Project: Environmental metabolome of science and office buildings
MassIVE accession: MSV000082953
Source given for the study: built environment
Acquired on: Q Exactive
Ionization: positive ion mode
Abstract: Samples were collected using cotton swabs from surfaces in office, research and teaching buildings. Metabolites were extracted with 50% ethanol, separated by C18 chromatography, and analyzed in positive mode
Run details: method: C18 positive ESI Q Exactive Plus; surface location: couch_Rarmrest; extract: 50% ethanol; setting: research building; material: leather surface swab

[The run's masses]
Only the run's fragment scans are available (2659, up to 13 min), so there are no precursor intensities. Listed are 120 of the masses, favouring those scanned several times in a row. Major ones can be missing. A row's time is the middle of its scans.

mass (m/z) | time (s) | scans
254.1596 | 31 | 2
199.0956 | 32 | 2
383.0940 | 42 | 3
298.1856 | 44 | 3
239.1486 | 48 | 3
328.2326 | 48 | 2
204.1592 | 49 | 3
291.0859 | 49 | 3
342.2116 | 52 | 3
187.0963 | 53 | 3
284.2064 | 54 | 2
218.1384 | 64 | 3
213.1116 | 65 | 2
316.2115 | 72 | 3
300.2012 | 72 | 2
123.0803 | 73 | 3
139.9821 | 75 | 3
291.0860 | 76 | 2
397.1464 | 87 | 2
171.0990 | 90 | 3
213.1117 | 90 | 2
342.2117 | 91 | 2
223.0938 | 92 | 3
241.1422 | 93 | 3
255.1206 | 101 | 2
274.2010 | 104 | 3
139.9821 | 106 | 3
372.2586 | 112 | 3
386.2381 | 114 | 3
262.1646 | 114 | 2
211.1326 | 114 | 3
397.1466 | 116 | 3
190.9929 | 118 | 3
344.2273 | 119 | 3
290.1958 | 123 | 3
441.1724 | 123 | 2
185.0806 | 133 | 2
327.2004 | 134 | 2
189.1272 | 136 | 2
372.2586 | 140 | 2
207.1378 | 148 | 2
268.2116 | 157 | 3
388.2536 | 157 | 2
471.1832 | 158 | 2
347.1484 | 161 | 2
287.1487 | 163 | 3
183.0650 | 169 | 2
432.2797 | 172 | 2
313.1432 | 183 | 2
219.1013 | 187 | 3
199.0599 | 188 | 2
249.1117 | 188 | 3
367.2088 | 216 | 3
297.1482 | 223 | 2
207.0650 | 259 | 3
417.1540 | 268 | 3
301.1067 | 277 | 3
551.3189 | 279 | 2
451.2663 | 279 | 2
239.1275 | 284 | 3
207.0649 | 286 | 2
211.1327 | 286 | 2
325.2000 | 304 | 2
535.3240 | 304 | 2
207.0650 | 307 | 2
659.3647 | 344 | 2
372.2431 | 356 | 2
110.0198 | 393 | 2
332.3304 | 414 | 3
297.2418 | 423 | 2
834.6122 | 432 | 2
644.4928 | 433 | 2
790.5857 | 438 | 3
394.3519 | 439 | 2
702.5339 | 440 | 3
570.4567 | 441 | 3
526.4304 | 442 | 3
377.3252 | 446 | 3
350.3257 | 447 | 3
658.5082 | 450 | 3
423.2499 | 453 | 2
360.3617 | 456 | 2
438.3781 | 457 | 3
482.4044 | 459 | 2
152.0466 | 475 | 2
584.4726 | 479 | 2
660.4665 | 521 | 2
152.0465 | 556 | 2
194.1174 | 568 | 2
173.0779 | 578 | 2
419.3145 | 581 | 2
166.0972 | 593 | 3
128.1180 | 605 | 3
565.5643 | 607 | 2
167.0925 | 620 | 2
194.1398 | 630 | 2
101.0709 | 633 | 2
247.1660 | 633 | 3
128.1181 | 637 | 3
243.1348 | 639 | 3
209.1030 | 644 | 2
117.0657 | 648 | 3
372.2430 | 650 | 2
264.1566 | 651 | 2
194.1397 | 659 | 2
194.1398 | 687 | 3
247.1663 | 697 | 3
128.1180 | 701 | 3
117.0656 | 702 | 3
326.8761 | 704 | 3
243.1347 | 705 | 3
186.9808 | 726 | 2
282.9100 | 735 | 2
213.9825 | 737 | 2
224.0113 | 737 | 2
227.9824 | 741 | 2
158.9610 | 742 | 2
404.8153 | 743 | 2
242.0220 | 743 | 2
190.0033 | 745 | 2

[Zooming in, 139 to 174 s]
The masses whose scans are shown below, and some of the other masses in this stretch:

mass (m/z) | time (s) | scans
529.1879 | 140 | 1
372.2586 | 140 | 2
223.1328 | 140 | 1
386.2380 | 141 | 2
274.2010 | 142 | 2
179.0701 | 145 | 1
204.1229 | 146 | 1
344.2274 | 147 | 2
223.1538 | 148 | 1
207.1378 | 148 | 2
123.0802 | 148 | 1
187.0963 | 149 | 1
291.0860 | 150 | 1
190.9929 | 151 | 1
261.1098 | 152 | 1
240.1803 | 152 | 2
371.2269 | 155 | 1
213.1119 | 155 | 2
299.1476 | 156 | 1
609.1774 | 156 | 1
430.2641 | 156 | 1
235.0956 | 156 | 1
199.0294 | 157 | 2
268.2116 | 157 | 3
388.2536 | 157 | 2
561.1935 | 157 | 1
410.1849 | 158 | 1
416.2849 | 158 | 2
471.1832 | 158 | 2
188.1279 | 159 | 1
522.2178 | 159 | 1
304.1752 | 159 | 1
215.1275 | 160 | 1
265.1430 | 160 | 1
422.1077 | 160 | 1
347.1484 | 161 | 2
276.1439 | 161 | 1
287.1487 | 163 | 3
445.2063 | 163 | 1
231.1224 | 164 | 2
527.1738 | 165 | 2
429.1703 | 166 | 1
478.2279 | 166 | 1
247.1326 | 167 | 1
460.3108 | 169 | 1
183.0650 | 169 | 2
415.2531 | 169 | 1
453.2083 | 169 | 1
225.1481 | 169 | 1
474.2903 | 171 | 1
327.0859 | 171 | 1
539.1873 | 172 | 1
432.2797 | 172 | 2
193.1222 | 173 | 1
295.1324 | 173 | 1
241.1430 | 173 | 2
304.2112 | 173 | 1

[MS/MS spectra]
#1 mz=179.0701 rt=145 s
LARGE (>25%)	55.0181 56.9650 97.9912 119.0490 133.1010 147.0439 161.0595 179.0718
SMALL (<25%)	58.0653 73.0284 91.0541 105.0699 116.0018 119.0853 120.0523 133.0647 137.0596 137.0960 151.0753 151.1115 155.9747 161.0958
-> Neutral losses: H2O to 161.0595, CH4O to 147.0439, CH2O2 to 133.0647, C2H4O2 to 119.0490. By mass alone: 151.0753 C9H11O2+, 137.0596 C8H9O2+, 119.0853 C9H11+, 105.0699 C8H9+, 91.0541 C7H7+, 73.0284 C3H5O2+, 58.0653 C3H8N+, 55.0181 C3H3O+. Often a marker: 91.0541 (benzyl or tropylium); isomers are possible.

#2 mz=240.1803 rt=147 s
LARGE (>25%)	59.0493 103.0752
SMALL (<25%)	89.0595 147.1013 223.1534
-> Tetraglyme, COCCOCCOCCOCCOC; C10H22O5, [M+NH4]+. No standard was run. Likely class: Organooxygen compounds.
Possible structures for C10H22O5 [M+NH4]+ (probability):
  Tetraglyme, COCCOCCOCCOCCOC, p=0.99
  not listed, p=0.01
Assigned peaks:
  m/z 59.0493 C3H7O+
  m/z 89.0595 C4H9O2+
  m/z 103.0752 C5H11O2+
  m/z 147.1013 C7H15O3+
  m/z 223.1534 C10H23O5+ loss of NH3

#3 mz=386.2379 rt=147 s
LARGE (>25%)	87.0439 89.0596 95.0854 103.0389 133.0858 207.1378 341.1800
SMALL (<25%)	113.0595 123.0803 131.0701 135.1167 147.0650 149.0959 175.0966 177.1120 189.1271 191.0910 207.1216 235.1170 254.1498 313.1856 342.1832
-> Likely formula C16H32O9 ([M+NH4]+, ion C16H36NO9+).
Possible structures for C16H32O9 [M+NH4]+ (probability):
  CCOC(=O)COCCOCCOCCOCCOCCOCCO, p=0.14
  not listed, p=0.86
Assigned peaks:
  m/z 87.0439 C4H7O2+
  m/z 89.0596 C4H9O2+
  m/z 95.0854 C7H11+
  m/z 103.0389 C4H7O3+
  m/z 113.0595 C6H9O2+
  m/z 123.0803 C8H11O+
  m/z 131.0701 C6H11O3+
  m/z 133.0858 C6H13O3+
  m/z 135.1167 C10H15+
  m/z 147.0650 C6H11O4+
  m/z 149.0959 C10H13O+
  m/z 175.0966 C8H15O4+
  m/z 177.1120 C8H17O4+
  m/z 189.1271 C13H17O+
  m/z 191.0910 C8H15O5+
  m/z 207.1216 C9H19O5+
  m/z 207.1378 C13H19O2+
  m/z 313.1856 C13H29O8+ loss of C3H7NO
  m/z 341.1800 C14H29O9+ loss of C2H7N

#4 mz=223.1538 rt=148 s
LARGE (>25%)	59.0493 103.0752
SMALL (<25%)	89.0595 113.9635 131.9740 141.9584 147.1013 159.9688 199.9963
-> Comes out with scan 2, and the two masses fit one molecule, C10H22O5, as [M+NH4]+ there and [M+H]+ here. The ion is then C10H23O5+.
Possible structures for C10H22O5 [M+H]+ (probability):
  Tetraglyme, COCCOCCOCCOCCOC, p=0.14
  not listed, p=0.86
Assigned peaks:
  m/z 59.0493 C3H7O+
  m/z 89.0595 C4H9O2+
  m/z 103.0752 C5H11O2+
  m/z 147.1013 C7H15O3+ loss of C3H8O2

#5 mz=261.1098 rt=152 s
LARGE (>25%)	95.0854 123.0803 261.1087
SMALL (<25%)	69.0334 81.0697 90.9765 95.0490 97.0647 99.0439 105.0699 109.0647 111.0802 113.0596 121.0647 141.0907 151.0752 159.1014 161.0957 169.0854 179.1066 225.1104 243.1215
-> Comes out with scan 2, and the two masses fit one molecule, C10H22O5, as [M+NH4]+ there and [M+K]+ here. From this scan alone: Best ion formula, uncertain: C13H18NaO4+. Another ion of the same compound would help confirm this.
Assigned peaks:
  m/z 69.0334 C4H5O+
  m/z 81.0697 C6H9+
  m/z 95.0490 C6H7O+
  m/z 95.0854 C7H11+
  m/z 97.0647 C6H9O+
  m/z 99.0439 C5H7O2+
  m/z 105.0699 C8H9+
  m/z 109.0647 C7H9O+
  m/z 111.0802 C7H11O+
  m/z 113.0596 C6H9O2+
  m/z 121.0647 C8H9O+
  m/z 123.0803 C8H11O+
  m/z 141.0907 C8H13O2+
  m/z 151.0752 C9H11O2+
  m/z 159.1014 C8H15O3+
  m/z 161.0957 C11H13O+
  m/z 169.0854 C9H13O3+ loss of C4H5NaO
  m/z 179.1066 C11H15O2+ loss of C2H3NaO2
  m/z 261.1087 C13H18NaO4+ (precursor)

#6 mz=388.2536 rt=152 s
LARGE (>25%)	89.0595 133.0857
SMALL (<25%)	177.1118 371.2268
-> Octaethylene glycol, OCCOCCOCCOCCOCCOCCOCCOCCO; C16H34O9, [M+NH4]+. No standard was run. Likely class: Organooxygen compounds.
Possible structures for C16H34O9 [M+NH4]+ (probability):
  Octaethylene glycol, OCCOCCOCCOCCOCCOCCOCCOCCO, p=0.90
  not listed, p=0.10
Assigned peaks:
  m/z 89.0595 C4H9O2+
  m/z 133.0857 C6H13O3+
  m/z 177.1118 C8H17O4+
  m/z 371.2268 C16H35O9+ loss of NH3

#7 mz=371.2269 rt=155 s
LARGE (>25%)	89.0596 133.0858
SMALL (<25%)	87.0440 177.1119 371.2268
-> Appears at about the same time as scan 6, and together they fit one molecule, C16H34O9, as [M+NH4]+ there and [M+H]+ here. Octaethylene glycol, OCCOCCOCCOCCOCCOCCOCCOCCO; C16H34O9, [M+H]+. No standard was run. Likely class: Organooxygen compounds.
Possible structures for C16H34O9 [M+H]+ (probability):
  Octaethylene glycol, OCCOCCOCCOCCOCCOCCOCCOCCO, p=0.92
  not listed, p=0.08
Assigned peaks:
  m/z 87.0440 C4H7O2+
  m/z 89.0596 C4H9O2+
  m/z 133.0858 C6H13O3+
  m/z 177.1119 C8H17O4+
  m/z 371.2268 C16H35O9+ (precursor)

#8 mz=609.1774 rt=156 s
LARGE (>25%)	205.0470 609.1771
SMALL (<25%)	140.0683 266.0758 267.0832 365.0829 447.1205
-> Likely formula C26H34O15 ([M+Na]+, ion C26H34NaO15+). Likely class: Tannins.
Possible structures for C26H34O15 [M+Na]+ (probability):
  COc1cc(C(=O)OCC2OC(OC(CO)C(O)c3cc(OC)c(O)c(OC)c3)C(O)C(O)C2O)cc(OC)c1O, p=0.22
  COc1cc(C(=O)OCC2OC(Oc3c(OC)cc(C(O)C(O)CO)cc3OC)C(O)C(O)C2O)cc(OC)c1O (in silico), p=0.15
  not listed, p=0.63
Assigned peaks:
  m/z 205.0470 C9H10NaO4+
  m/z 267.0832 C11H16NaO6+
  m/z 365.0829 C15H18NaO9+
  m/z 609.1771 C26H34NaO15+ (precursor)

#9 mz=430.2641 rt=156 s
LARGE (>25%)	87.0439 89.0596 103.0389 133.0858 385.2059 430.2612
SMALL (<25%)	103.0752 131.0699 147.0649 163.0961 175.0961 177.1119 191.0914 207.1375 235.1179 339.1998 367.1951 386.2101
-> Likely formula C18H36O10 ([M+NH4]+, ion C18H40NO10+).
Possible structures for C18H36O10 [M+NH4]+ (probability):
  CCOC(=O)COCCOCCOCCOCCOCCOCCOCCO, p=0.35
  COC(=O)CCOCCOCCOCCOCCOCCOCCOCCO, p=0.13
  not listed, p=0.52
Assigned peaks:
  m/z 87.0439 C4H7O2+
  m/z 89.0596 C4H9O2+
  m/z 103.0389 C4H7O3+
  m/z 103.0752 C5H11O2+
  m/z 131.0699 C6H11O3+
  m/z 133.0858 C6H13O3+
  m/z 147.0649 C6H11O4+
  m/z 163.0961 C7H15O4+
  m/z 175.0961 C8H15O4+
  m/z 177.1119 C8H17O4+
  m/z 191.0914 C8H15O5+
  m/z 207.1375 C13H19O2+
  m/z 235.1179 C10H19O6+
  m/z 339.1998 C15H31O8+ loss of C3H9NO2
  m/z 367.1951 C16H31O9+
  m/z 385.2059 C16H33O10+ loss of C2H7N
  m/z 430.2612 C18H40NO10+ (precursor)

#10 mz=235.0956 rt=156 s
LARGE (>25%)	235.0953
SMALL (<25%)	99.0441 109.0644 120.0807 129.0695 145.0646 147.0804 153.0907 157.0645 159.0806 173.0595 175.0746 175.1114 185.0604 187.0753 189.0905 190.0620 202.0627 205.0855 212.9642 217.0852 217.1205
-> Best formula C13H14O4 as [M+H]+; not identified further.
Assigned peaks:
  m/z 99.0441 C5H7O2+
  m/z 109.0644 C7H9O+
  m/z 129.0695 C10H9+
  m/z 145.0646 C10H9O+ loss of C3H6O3
  m/z 147.0804 C10H11O+ loss of C3H4O3
  m/z 153.0907 C9H13O2+ loss of C4H2O2
  m/z 157.0645 C11H9O+ loss of C2H6O3
  m/z 159.0806 C11H11O+ loss of C2H4O3
  m/z 173.0595 C11H9O2+ loss of C2H6O2
  m/z 175.0746 C11H11O2+ loss of C2H4O2
  m/z 187.0753 C12H11O2+ loss of CH4O2
  m/z 189.0905 C12H13O2+ loss of CH2O2
  m/z 190.0620 C11H10O3+•
  m/z 202.0627 C12H10O3+•
  m/z 205.0855 C12H13O3+ loss of CH2O
  m/z 217.0852 C13H13O3+ loss of H2O
  m/z 235.0953 C13H15O4+ (precursor)

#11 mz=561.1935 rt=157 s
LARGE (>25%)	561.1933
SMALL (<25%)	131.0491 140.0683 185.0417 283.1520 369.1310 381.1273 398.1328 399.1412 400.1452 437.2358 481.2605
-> Likely formula C26H34O12 ([M+Na]+, ion C26H34NaO12+).
Assigned peaks:
  m/z 131.0491 C9H7O+
  m/z 185.0417 C6H10NaO5+
  m/z 283.1520 C13H24NaO5+
  m/z 369.1310 C19H22NaO6+
  m/z 398.1328 C20H23NaO7+•
  m/z 399.1412 C20H24NaO7+
  m/z 561.1933 C26H34NaO12+ (precursor)

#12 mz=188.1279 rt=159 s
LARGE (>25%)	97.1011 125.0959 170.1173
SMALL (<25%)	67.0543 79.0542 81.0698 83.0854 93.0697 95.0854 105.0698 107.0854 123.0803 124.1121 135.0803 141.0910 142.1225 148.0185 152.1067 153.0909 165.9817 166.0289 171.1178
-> Likely formula C9H17NO3 ([M+H]+, ion C9H18NO3+). Likely class: Fatty Acyls.
Possible structures for C9H17NO3 [M+H]+ (probability):
  9-amino-9-oxononanoic acid, NC(=O)CCCCCCCC(=O)O, p=0.52
  8-amino-7-oxononanoic acid, CC(N)C(=O)CCCCCC(=O)O, p=0.07
  8-amino-2-methyl-8-oxooctanoic acid, CC(CCCCCC(N)=O)C(=O)O, p=0.05
  not listed, p=0.36
Assigned peaks:
  m/z 67.0543 C5H7+
  m/z 79.0542 C6H7+
  m/z 81.0698 C6H9+
  m/z 83.0854 C6H11+
  m/z 93.0697 C7H9+
  m/z 95.0854 C7H11+ loss of C2H7NO3
  m/z 97.1011 C7H13+ loss of C2H5NO3
  m/z 105.0698 C8H9+
  m/z 107.0854 C8H11+
  m/z 123.0803 C8H11O+
  m/z 124.1121 C8H14N+ loss of CH2O2 + H2O
  m/z 125.0959 C8H13O+ loss of CH5NO2
  m/z 135.0803 C9H11O+ loss of 2 H2O + NH3
  m/z 141.0910 C8H13O2+ loss of CH5NO
  m/z 142.1225 C8H16NO+ loss of CH2O2
  m/z 152.1067 C9H14NO+ loss of 2 H2O
  m/z 153.0909 C9H13O2+ loss of H2O + NH3
  m/z 170.1173 C9H16NO2+ loss of H2O

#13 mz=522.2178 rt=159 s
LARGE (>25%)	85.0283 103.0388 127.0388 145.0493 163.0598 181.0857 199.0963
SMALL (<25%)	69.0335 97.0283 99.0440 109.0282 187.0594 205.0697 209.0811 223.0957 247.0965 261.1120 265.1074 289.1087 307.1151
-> Likely formula C22H32O13 ([M+NH4]+, ion C22H36NO13+).
Assigned peaks:
  m/z 69.0335 C4H5O+
  m/z 85.0283 C4H5O2+
  m/z 97.0283 C5H5O2+
  m/z 99.0440 C5H7O2+
  m/z 103.0388 C4H7O3+
  m/z 109.0282 C6H5O2+
  m/z 127.0388 C6H7O3+
  m/z 145.0493 C6H9O4+
  m/z 163.0598 C6H11O5+
  m/z 181.0857 C10H13O3+
  m/z 187.0594 C8H11O5+
  m/z 199.0963 C10H15O4+
  m/z 205.0697 C8H13O6+
  m/z 209.0811 C11H13O4+
  m/z 223.0957 C12H15O4+
  m/z 247.0965 C14H15O4+
  m/z 261.1120 C15H17O4+
  m/z 265.1074 C14H17O5+

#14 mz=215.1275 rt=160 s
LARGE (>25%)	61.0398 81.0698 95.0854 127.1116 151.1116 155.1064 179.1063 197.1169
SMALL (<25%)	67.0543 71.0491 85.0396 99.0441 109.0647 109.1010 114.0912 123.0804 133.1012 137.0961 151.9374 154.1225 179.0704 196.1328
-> Likely formula C11H18O4 ([M+H]+, ion C11H19O4+).
Assigned peaks:
  m/z 67.0543 C5H7+
  m/z 71.0491 C4H7O+
  m/z 81.0698 C6H9+
  m/z 95.0854 C7H11+
  m/z 99.0441 C5H7O2+
  m/z 109.0647 C7H9O+
  m/z 109.1010 C8H13+
  m/z 123.0804 C8H11O+ loss of C3H8O3
  m/z 127.1116 C8H15O+ loss of C3H4O3
  m/z 133.1012 C10H13+
  m/z 137.0961 C9H13O+ loss of C2H6O3
  m/z 151.1116 C10H15O+ loss of CH2O2 + H2O
  m/z 155.1064 C9H15O2+ loss of C2H4O2
  m/z 179.1063 C11H15O2+ loss of 2 H2O
  m/z 197.1169 C11H17O3+ loss of H2O

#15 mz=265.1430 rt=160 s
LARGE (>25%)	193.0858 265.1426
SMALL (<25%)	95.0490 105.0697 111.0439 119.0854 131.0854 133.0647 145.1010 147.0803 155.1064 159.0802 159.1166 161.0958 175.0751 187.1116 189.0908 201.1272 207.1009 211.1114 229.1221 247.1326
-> Ion formula C15H21O4+; adduct and structure open.
Assigned peaks:
  m/z 95.0490 C6H7O+
  m/z 105.0697 C8H9+
  m/z 111.0439 C6H7O2+
  m/z 119.0854 C9H11+
  m/z 131.0854 C10H11+
  m/z 133.0647 C9H9O+
  m/z 145.1010 C11H13+
  m/z 147.0803 C10H11O+
  m/z 155.1064 C9H15O2+
  m/z 159.0802 C11H11O+
  m/z 159.1166 C12H15+
  m/z 161.0958 C11H13O+
  m/z 175.0751 C11H11O2+ loss of C4H10O2
  m/z 187.1116 C13H15O+ loss of C2H6O3
  m/z 189.0908 C12H13O2+ loss of C3H8O2
  m/z 193.0858 C11H13O3+ loss of C4H8O
  m/z 201.1272 C14H17O+ loss of CH2O2 + H2O
  m/z 207.1009 C12H15O3+ loss of C3H6O
  m/z 211.1114 C15H15O+ loss of 3 H2O
  m/z 229.1221 C15H17O2+ loss of 2 H2O
  m/z 247.1326 C15H19O3+ loss of H2O
  m/z 265.1426 C15H21O4+ (precursor)

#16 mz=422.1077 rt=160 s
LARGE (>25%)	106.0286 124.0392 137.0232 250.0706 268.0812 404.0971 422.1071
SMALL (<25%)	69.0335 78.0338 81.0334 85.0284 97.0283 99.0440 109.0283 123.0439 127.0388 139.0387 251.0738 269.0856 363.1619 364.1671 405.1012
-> Ion formula C19H20NO10+; adduct and structure open.
Assigned peaks:
  m/z 69.0335 C4H5O+
  m/z 78.0338 C5H4N+
  m/z 81.0334 C5H5O+
  m/z 85.0284 C4H5O2+
  m/z 97.0283 C5H5O2+
  m/z 99.0440 C5H7O2+
  m/z 106.0286 C6H4NO+
  m/z 109.0283 C6H5O2+
  m/z 123.0439 C7H7O2+
  m/z 124.0392 C6H6NO2+
  m/z 127.0388 C6H7O3+
  m/z 137.0232 C7H5O3+
  m/z 139.0387 C7H7O3+
  m/z 250.0706 C12H12NO5+
  m/z 268.0812 C12H14NO6+
  m/z 404.0971 C19H18NO9+ loss of H2O
  m/z 422.1071 C19H20NO10+ (precursor)

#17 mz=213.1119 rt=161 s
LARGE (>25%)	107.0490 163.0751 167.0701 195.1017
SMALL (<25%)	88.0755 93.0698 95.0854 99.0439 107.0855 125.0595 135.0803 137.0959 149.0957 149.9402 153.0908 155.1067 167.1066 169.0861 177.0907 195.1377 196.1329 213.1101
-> Ion formula C11H17O4+; adduct and structure open. Likely class: Phenols.
Assigned peaks:
  m/z 93.0698 C7H9+
  m/z 95.0854 C7H11+
  m/z 99.0439 C5H7O2+
  m/z 107.0490 C7H7O+
  m/z 107.0855 C8H11+
  m/z 125.0595 C7H9O2+ loss of C4H8O2
  m/z 135.0803 C9H11O+ loss of C2H6O3
  m/z 137.0959 C9H13O+ loss of C2H4O3
  m/z 149.0957 C10H13O+ loss of CH2O2 + H2O
  m/z 153.0908 C9H13O2+ loss of C2H4O2
  m/z 155.1067 C9H15O2+ loss of C2H2O2
  m/z 163.0751 C10H11O2+
  m/z 167.0701 C9H11O3+ loss of C2H6O
  m/z 167.1066 C10H15O2+ loss of CH2O2
  m/z 169.0861 C9H13O3+ loss of C2H4O
  m/z 177.0907 C11H13O2+ loss of 2 H2O
  m/z 195.1017 C11H15O3+ loss of H2O
  m/z 213.1101 C11H17O4+ (precursor)

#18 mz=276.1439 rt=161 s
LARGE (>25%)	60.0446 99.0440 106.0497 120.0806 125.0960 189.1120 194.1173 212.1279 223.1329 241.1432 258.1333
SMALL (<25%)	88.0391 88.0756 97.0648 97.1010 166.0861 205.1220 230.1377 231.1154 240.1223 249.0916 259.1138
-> Likely formula C12H21NO6 ([M+H]+, ion C12H22NO6+).
Possible structures for C12H21NO6 [M+H]+ (probability):
  O=C(O)CCCCCCCC(=O)NC(CO)C(=O)O (in silico), p=0.19
  not listed, p=0.81
Assigned peaks:
  m/z 60.0446 C2H6NO+
  m/z 88.0391 C3H6NO2+
  m/z 88.0756 C4H10NO+
  m/z 97.0648 C6H9O+
  m/z 97.1010 C7H13+
  m/z 99.0440 C5H7O2+
  m/z 106.0497 C3H8NO3+
  m/z 120.0806 C8H10N+
  m/z 125.0960 C8H13O+
  m/z 166.0861 C9H12NO2+
  m/z 189.1120 C9H17O4+ loss of C3H5NO2
  m/z 194.1173 C11H16NO2+
  m/z 212.1279 C11H18NO3+ loss of CH2O2 + H2O
  m/z 230.1377 C11H20NO4+ loss of CH2O2
  m/z 240.1223 C12H18NO4+ loss of 2 H2O
  m/z 258.1333 C12H20NO5+ loss of H2O

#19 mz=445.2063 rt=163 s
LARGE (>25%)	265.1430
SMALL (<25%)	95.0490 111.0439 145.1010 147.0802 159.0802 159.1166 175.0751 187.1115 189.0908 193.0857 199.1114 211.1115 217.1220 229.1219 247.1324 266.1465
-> C21H32O10, [M+H]+, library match (level 2). SMILES CC(C=CC1(O)C2(C)COC1(C)CC(OC1OC(CO)C(O)C(O)C1O)C2)=CC(=O)O No standard was run, so an isomer is possible. (Lipids and lipid-like molecules > Prenol lipids).
Assigned peaks:
  m/z 95.0490 C6H7O+
  m/z 111.0439 C6H7O2+
  m/z 145.1010 C11H13+
  m/z 147.0802 C10H11O+
  m/z 159.0802 C11H11O+
  m/z 159.1166 C12H15+
  m/z 175.0751 C11H11O2+
  m/z 187.1115 C13H15O+
  m/z 189.0908 C12H13O2+
  m/z 193.0857 C11H13O3+
  m/z 199.1114 C14H15O+
  m/z 211.1115 C15H15O+
  m/z 217.1220 C14H17O2+
  m/z 229.1219 C15H17O2+
  m/z 247.1324 C15H19O3+
  m/z 265.1430 C15H21O4+

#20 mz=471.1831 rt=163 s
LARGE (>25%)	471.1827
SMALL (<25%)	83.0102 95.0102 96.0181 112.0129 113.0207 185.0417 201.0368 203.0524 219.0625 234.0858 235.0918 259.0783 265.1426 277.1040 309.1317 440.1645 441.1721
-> Likely formula C20H32O11 ([M+Na]+, ion C20H32NaO11+). Likely class: Benzene and substituted derivatives.
Possible structures for C20H32O11 [M+Na]+ (probability):
  COc1cc(CCCO)cc(OC)c1OC(CO)COC1OC(CO)C(O)C(O)C1O (in silico), p=0.19
  COc1cc(OC(CO)COC2OC(CO)C(O)C(O)C2O)c(OC)cc1CCCO, p=0.13
  not listed, p=0.68
Assigned peaks:
  m/z 83.0102 C2H4NaO2+
  m/z 95.0102 C3H4NaO2+
  m/z 113.0207 C3H6NaO3+
  m/z 185.0417 C6H10NaO5+
  m/z 201.0368 C6H10NaO6+
  m/z 203.0524 C6H12NaO6+
  m/z 219.0625 C10H12NaO4+
  m/z 234.0858 C11H15NaO4+•
  m/z 259.0783 C9H16NaO7+
  m/z 265.1426 C15H21O4+
  m/z 277.1040 C13H18NaO5+
  m/z 309.1317 C16H21O6+
  m/z 440.1645 C19H29NaO10+•
  m/z 441.1721 C19H30NaO10+ loss of CH2O
  m/z 471.1827 C20H32NaO11+ (precursor)

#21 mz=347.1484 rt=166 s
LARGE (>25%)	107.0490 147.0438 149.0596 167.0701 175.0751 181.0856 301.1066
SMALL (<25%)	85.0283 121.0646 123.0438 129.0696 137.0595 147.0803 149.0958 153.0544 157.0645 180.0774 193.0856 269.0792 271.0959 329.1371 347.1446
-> Ion formula C19H23O6+; adduct and structure open.
Assigned peaks:
  m/z 85.0283 C4H5O2+
  m/z 107.0490 C7H7O+
  m/z 121.0646 C8H9O+
  m/z 123.0438 C7H7O2+
  m/z 129.0696 C10H9+
  m/z 137.0595 C8H9O2+
  m/z 147.0438 C9H7O2+
  m/z 147.0803 C10H11O+
  m/z 149.0596 C9H9O2+
  m/z 149.0958 C10H13O+
  m/z 153.0544 C8H9O3+
  m/z 157.0645 C11H9O+
  m/z 167.0701 C9H11O3+
  m/z 175.0751 C11H11O2+
  m/z 180.0774 C10H12O3+•
  m/z 181.0856 C10H13O3+
  m/z 193.0856 C11H13O3+
  m/z 271.0959 C16H15O4+ loss of C3H8O2
  m/z 301.1066 C17H17O5+ loss of C2H6O
  m/z 329.1371 C19H21O5+ loss of H2O
  m/z 347.1446 C19H23O6+ (precursor)

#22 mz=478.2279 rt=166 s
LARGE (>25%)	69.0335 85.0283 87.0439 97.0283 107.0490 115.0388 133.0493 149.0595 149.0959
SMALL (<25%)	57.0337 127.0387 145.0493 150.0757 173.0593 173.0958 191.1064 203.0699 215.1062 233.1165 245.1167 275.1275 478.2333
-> C21H32O11, [M+NH4]+, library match (level 2). SMILES C1(O)C(COC2OCC(O)(CO)C2O)OC(OC(C)CCc2ccc(O)cc2)C(O)C1O Stereochemistry is not determined. Compound class: Fatty Acyls.
Assigned peaks:
  m/z 57.0337 C3H5O+
  m/z 69.0335 C4H5O+
  m/z 85.0283 C4H5O2+
  m/z 87.0439 C4H7O2+
  m/z 97.0283 C5H5O2+
  m/z 107.0490 C7H7O+
  m/z 115.0388 C5H7O3+
  m/z 127.0387 C6H7O3+
  m/z 133.0493 C5H9O4+
  m/z 145.0493 C6H9O4+
  m/z 149.0595 C9H9O2+
  m/z 149.0959 C10H13O+
  m/z 150.0757 C5H12NO4+
  m/z 173.0593 C11H9O2+
  m/z 173.0958 C12H13O+
  m/z 191.1064 C12H15O2+
  m/z 203.0699 C12H11O3+
  m/z 215.1062 C14H15O2+
  m/z 233.1165 C14H17O3+
  m/z 245.1167 C15H17O3+
  m/z 478.2333 C21H36NO11+ (precursor)

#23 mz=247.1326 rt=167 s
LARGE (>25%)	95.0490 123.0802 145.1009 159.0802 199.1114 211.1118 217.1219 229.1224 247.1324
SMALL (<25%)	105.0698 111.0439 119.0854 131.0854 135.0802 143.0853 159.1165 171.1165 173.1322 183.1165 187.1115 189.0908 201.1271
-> Ion formula C15H19O3+; adduct and structure open.
Assigned peaks:
  m/z 95.0490 C6H7O+
  m/z 105.0698 C8H9+
  m/z 111.0439 C6H7O2+
  m/z 119.0854 C9H11+
  m/z 123.0802 C8H11O+
  m/z 131.0854 C10H11+
  m/z 135.0802 C9H11O+
  m/z 143.0853 C11H11+
  m/z 145.1009 C11H13+
  m/z 159.0802 C11H11O+ loss of C4H8O2
  m/z 159.1165 C12H15+ loss of C3H4O3
  m/z 171.1165 C13H15+ loss of C2H4O3
  m/z 173.1322 C13H17+ loss of C2H2O3
  m/z 183.1165 C14H15+ loss of CH2O2 + H2O
  m/z 187.1115 C13H15O+ loss of C2H4O2
  m/z 189.0908 C12H13O2+ loss of C3H6O
  m/z 199.1114 C14H15O+ loss of CH4O2
  m/z 201.1271 C14H17O+ loss of CH2O2
  m/z 211.1118 C15H15O+ loss of 2 H2O
  m/z 217.1219 C14H17O2+ loss of CH2O
  m/z 229.1224 C15H17O2+ loss of H2O
  m/z 247.1324 C15H19O3+ (precursor)

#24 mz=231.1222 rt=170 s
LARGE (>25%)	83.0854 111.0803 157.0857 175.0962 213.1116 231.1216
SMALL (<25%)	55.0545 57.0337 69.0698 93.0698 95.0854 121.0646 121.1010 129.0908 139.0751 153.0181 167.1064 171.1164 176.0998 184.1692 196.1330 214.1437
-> Likely formula C11H18O5 ([M+H]+, ion C11H19O5+).
Possible structures for C11H18O5 [M+H]+ (probability):
  8-(oxiran-2-ylmethoxy)-8-oxooctanoic acid, O=C(O)CCCCCCC(=O)OCC1CO1, p=0.28
  not listed, p=0.72
Assigned peaks:
  m/z 55.0545 C4H7+
  m/z 57.0337 C3H5O+
  m/z 69.0698 C5H9+
  m/z 83.0854 C6H11+
  m/z 93.0698 C7H9+
  m/z 95.0854 C7H11+
  m/z 111.0803 C7H11O+
  m/z 121.0646 C8H9O+
  m/z 121.1010 C9H13+
  m/z 129.0908 C7H13O2+
  m/z 139.0751 C8H11O2+ loss of C3H8O3
  m/z 157.0857 C8H13O3+ loss of C3H6O2
  m/z 167.1064 C10H15O2+ loss of CH2O2 + H2O
  m/z 175.0962 C8H15O4+ loss of C3H4O
  m/z 213.1116 C11H17O4+ loss of H2O
  m/z 231.1216 C11H19O5+ (precursor)

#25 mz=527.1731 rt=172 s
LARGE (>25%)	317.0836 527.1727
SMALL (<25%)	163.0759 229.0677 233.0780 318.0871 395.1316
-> Likely formula C22H32O13 ([M+Na]+, ion C22H32NaO13+).
Possible structures for C22H32O13 [M+Na]+ (probability):
  COc1cc(C=CCO)cc(OC)c1OC1OC(COC2OCC(O)(CO)C2O)C(O)C(O)C1O, p=0.18
  not listed, p=0.82
Assigned peaks:
  m/z 163.0759 C10H11O2+
  m/z 229.0677 C8H14NaO6+
  m/z 233.0780 C11H14NaO4+
  m/z 317.0836 C11H18NaO9+
  m/z 395.1316 C17H24NaO9+
  m/z 527.1727 C22H32NaO13+ (precursor)

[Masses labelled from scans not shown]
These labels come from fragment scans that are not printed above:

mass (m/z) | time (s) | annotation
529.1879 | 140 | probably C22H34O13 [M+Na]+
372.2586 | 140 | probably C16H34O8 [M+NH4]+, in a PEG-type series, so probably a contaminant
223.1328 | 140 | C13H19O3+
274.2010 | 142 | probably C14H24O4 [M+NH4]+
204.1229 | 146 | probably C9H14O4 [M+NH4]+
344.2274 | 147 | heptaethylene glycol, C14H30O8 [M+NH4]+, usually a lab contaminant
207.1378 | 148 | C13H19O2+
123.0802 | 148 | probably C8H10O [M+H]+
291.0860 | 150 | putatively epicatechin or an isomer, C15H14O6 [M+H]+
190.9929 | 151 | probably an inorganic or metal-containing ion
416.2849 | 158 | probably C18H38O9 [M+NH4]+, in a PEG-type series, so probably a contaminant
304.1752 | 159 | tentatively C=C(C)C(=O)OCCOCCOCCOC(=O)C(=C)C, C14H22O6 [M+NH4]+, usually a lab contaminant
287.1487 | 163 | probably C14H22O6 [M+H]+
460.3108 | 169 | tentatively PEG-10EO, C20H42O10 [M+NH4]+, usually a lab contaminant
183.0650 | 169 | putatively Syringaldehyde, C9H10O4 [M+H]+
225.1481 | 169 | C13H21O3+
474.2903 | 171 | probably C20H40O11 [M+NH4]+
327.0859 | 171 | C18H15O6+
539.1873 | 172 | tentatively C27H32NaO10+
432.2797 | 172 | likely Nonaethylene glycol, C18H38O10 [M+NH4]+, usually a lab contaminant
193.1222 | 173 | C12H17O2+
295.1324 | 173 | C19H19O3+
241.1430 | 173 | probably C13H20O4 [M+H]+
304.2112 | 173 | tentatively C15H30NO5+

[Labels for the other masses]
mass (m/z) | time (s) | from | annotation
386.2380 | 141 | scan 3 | probably C16H32O9 [M+NH4]+
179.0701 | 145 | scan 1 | not assigned
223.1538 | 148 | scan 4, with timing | probably [M+H]+ of the molecule that gives 240.1803 (Tetraglyme), usually a lab contaminant
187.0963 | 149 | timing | probably [M+H]+ of the molecule that gives 204.1229 (C9H14O4)
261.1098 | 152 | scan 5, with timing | tentatively C13H18NaO4+, though it may just be [M+K]+ of the molecule that gives 240.1803 (Tetraglyme), usually a lab contaminant
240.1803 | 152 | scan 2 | Tetraglyme, C10H22O5 [M+NH4]+, usually a lab contaminant
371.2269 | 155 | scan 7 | Octaethylene glycol, C16H34O9 [M+H]+, usually a lab contaminant
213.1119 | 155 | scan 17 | C11H17O4+
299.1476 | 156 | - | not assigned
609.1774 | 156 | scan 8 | probably C26H34O15 [M+Na]+
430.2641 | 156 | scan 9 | probably C18H36O10 [M+NH4]+
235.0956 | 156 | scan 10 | probably C13H14O4 [M+H]+
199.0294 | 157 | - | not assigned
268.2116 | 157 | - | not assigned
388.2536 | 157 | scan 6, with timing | probably [M+NH4]+ of the molecule that gives 371.2269 (Octaethylene glycol), usually a lab contaminant
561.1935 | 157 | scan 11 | probably C26H34O12 [M+Na]+
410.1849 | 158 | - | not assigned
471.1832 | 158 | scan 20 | probably C20H32O11 [M+Na]+
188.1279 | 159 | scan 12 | probably C9H17NO3 [M+H]+
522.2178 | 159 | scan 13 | probably C22H32O13 [M+NH4]+
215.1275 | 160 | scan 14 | probably C11H18O4 [M+H]+
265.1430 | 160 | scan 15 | C15H21O4+
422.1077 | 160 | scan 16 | C19H20NO10+
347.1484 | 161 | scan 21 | C19H23O6+
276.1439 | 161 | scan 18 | probably C12H21NO6 [M+H]+
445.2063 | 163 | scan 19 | putatively CC(C=CC1(O)C2(C)COC1(C)CC(OC1OC(CO)C(O)C(O)C1O)C2)=CC(=O)O or an isomer, C21H32O10 [M+H]+
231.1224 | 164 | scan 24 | probably C11H18O5 [M+H]+
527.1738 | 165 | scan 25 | probably C22H32O13 [M+Na]+
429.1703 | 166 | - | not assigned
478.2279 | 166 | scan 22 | putatively CC(CCc1ccc(O)cc1)OC1OC(COC2OCC(O)(CO)C2O)C(O)C(O)C1O or an isomer, C21H32O11 [M+NH4]+
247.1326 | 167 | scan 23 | C15H19O3+
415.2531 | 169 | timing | probably [M+H]+ of the molecule that gives 432.2797 (likely Nonaethylene glycol), usually a lab contaminant
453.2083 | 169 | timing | probably [M+K]+ of the molecule that gives 432.2797 (likely Nonaethylene glycol), usually a lab contaminant

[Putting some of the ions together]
- At 146 s, 2 masses probably come from one molecule, C9H14O4: 204.1229 [M+NH4]+ and 187.0963 [M+H]+.
- At 152 s, 2 masses probably come from one molecule, Tetraglyme (C10H22O5), usually a lab contaminant: 240.1803 [M+NH4]+ and 223.1538 [M+H]+.
- At 155 s, 2 masses probably come from one molecule, Octaethylene glycol (C16H34O9), usually a lab contaminant: 371.2269 [M+H]+ and 388.2536 [M+NH4]+.
- At 172 s, 3 masses probably come from one molecule, likely Nonaethylene glycol (C18H38O10), usually a lab contaminant: 432.2797 [M+NH4]+, 415.2531 [M+H]+ and 453.2083 [M+K]+.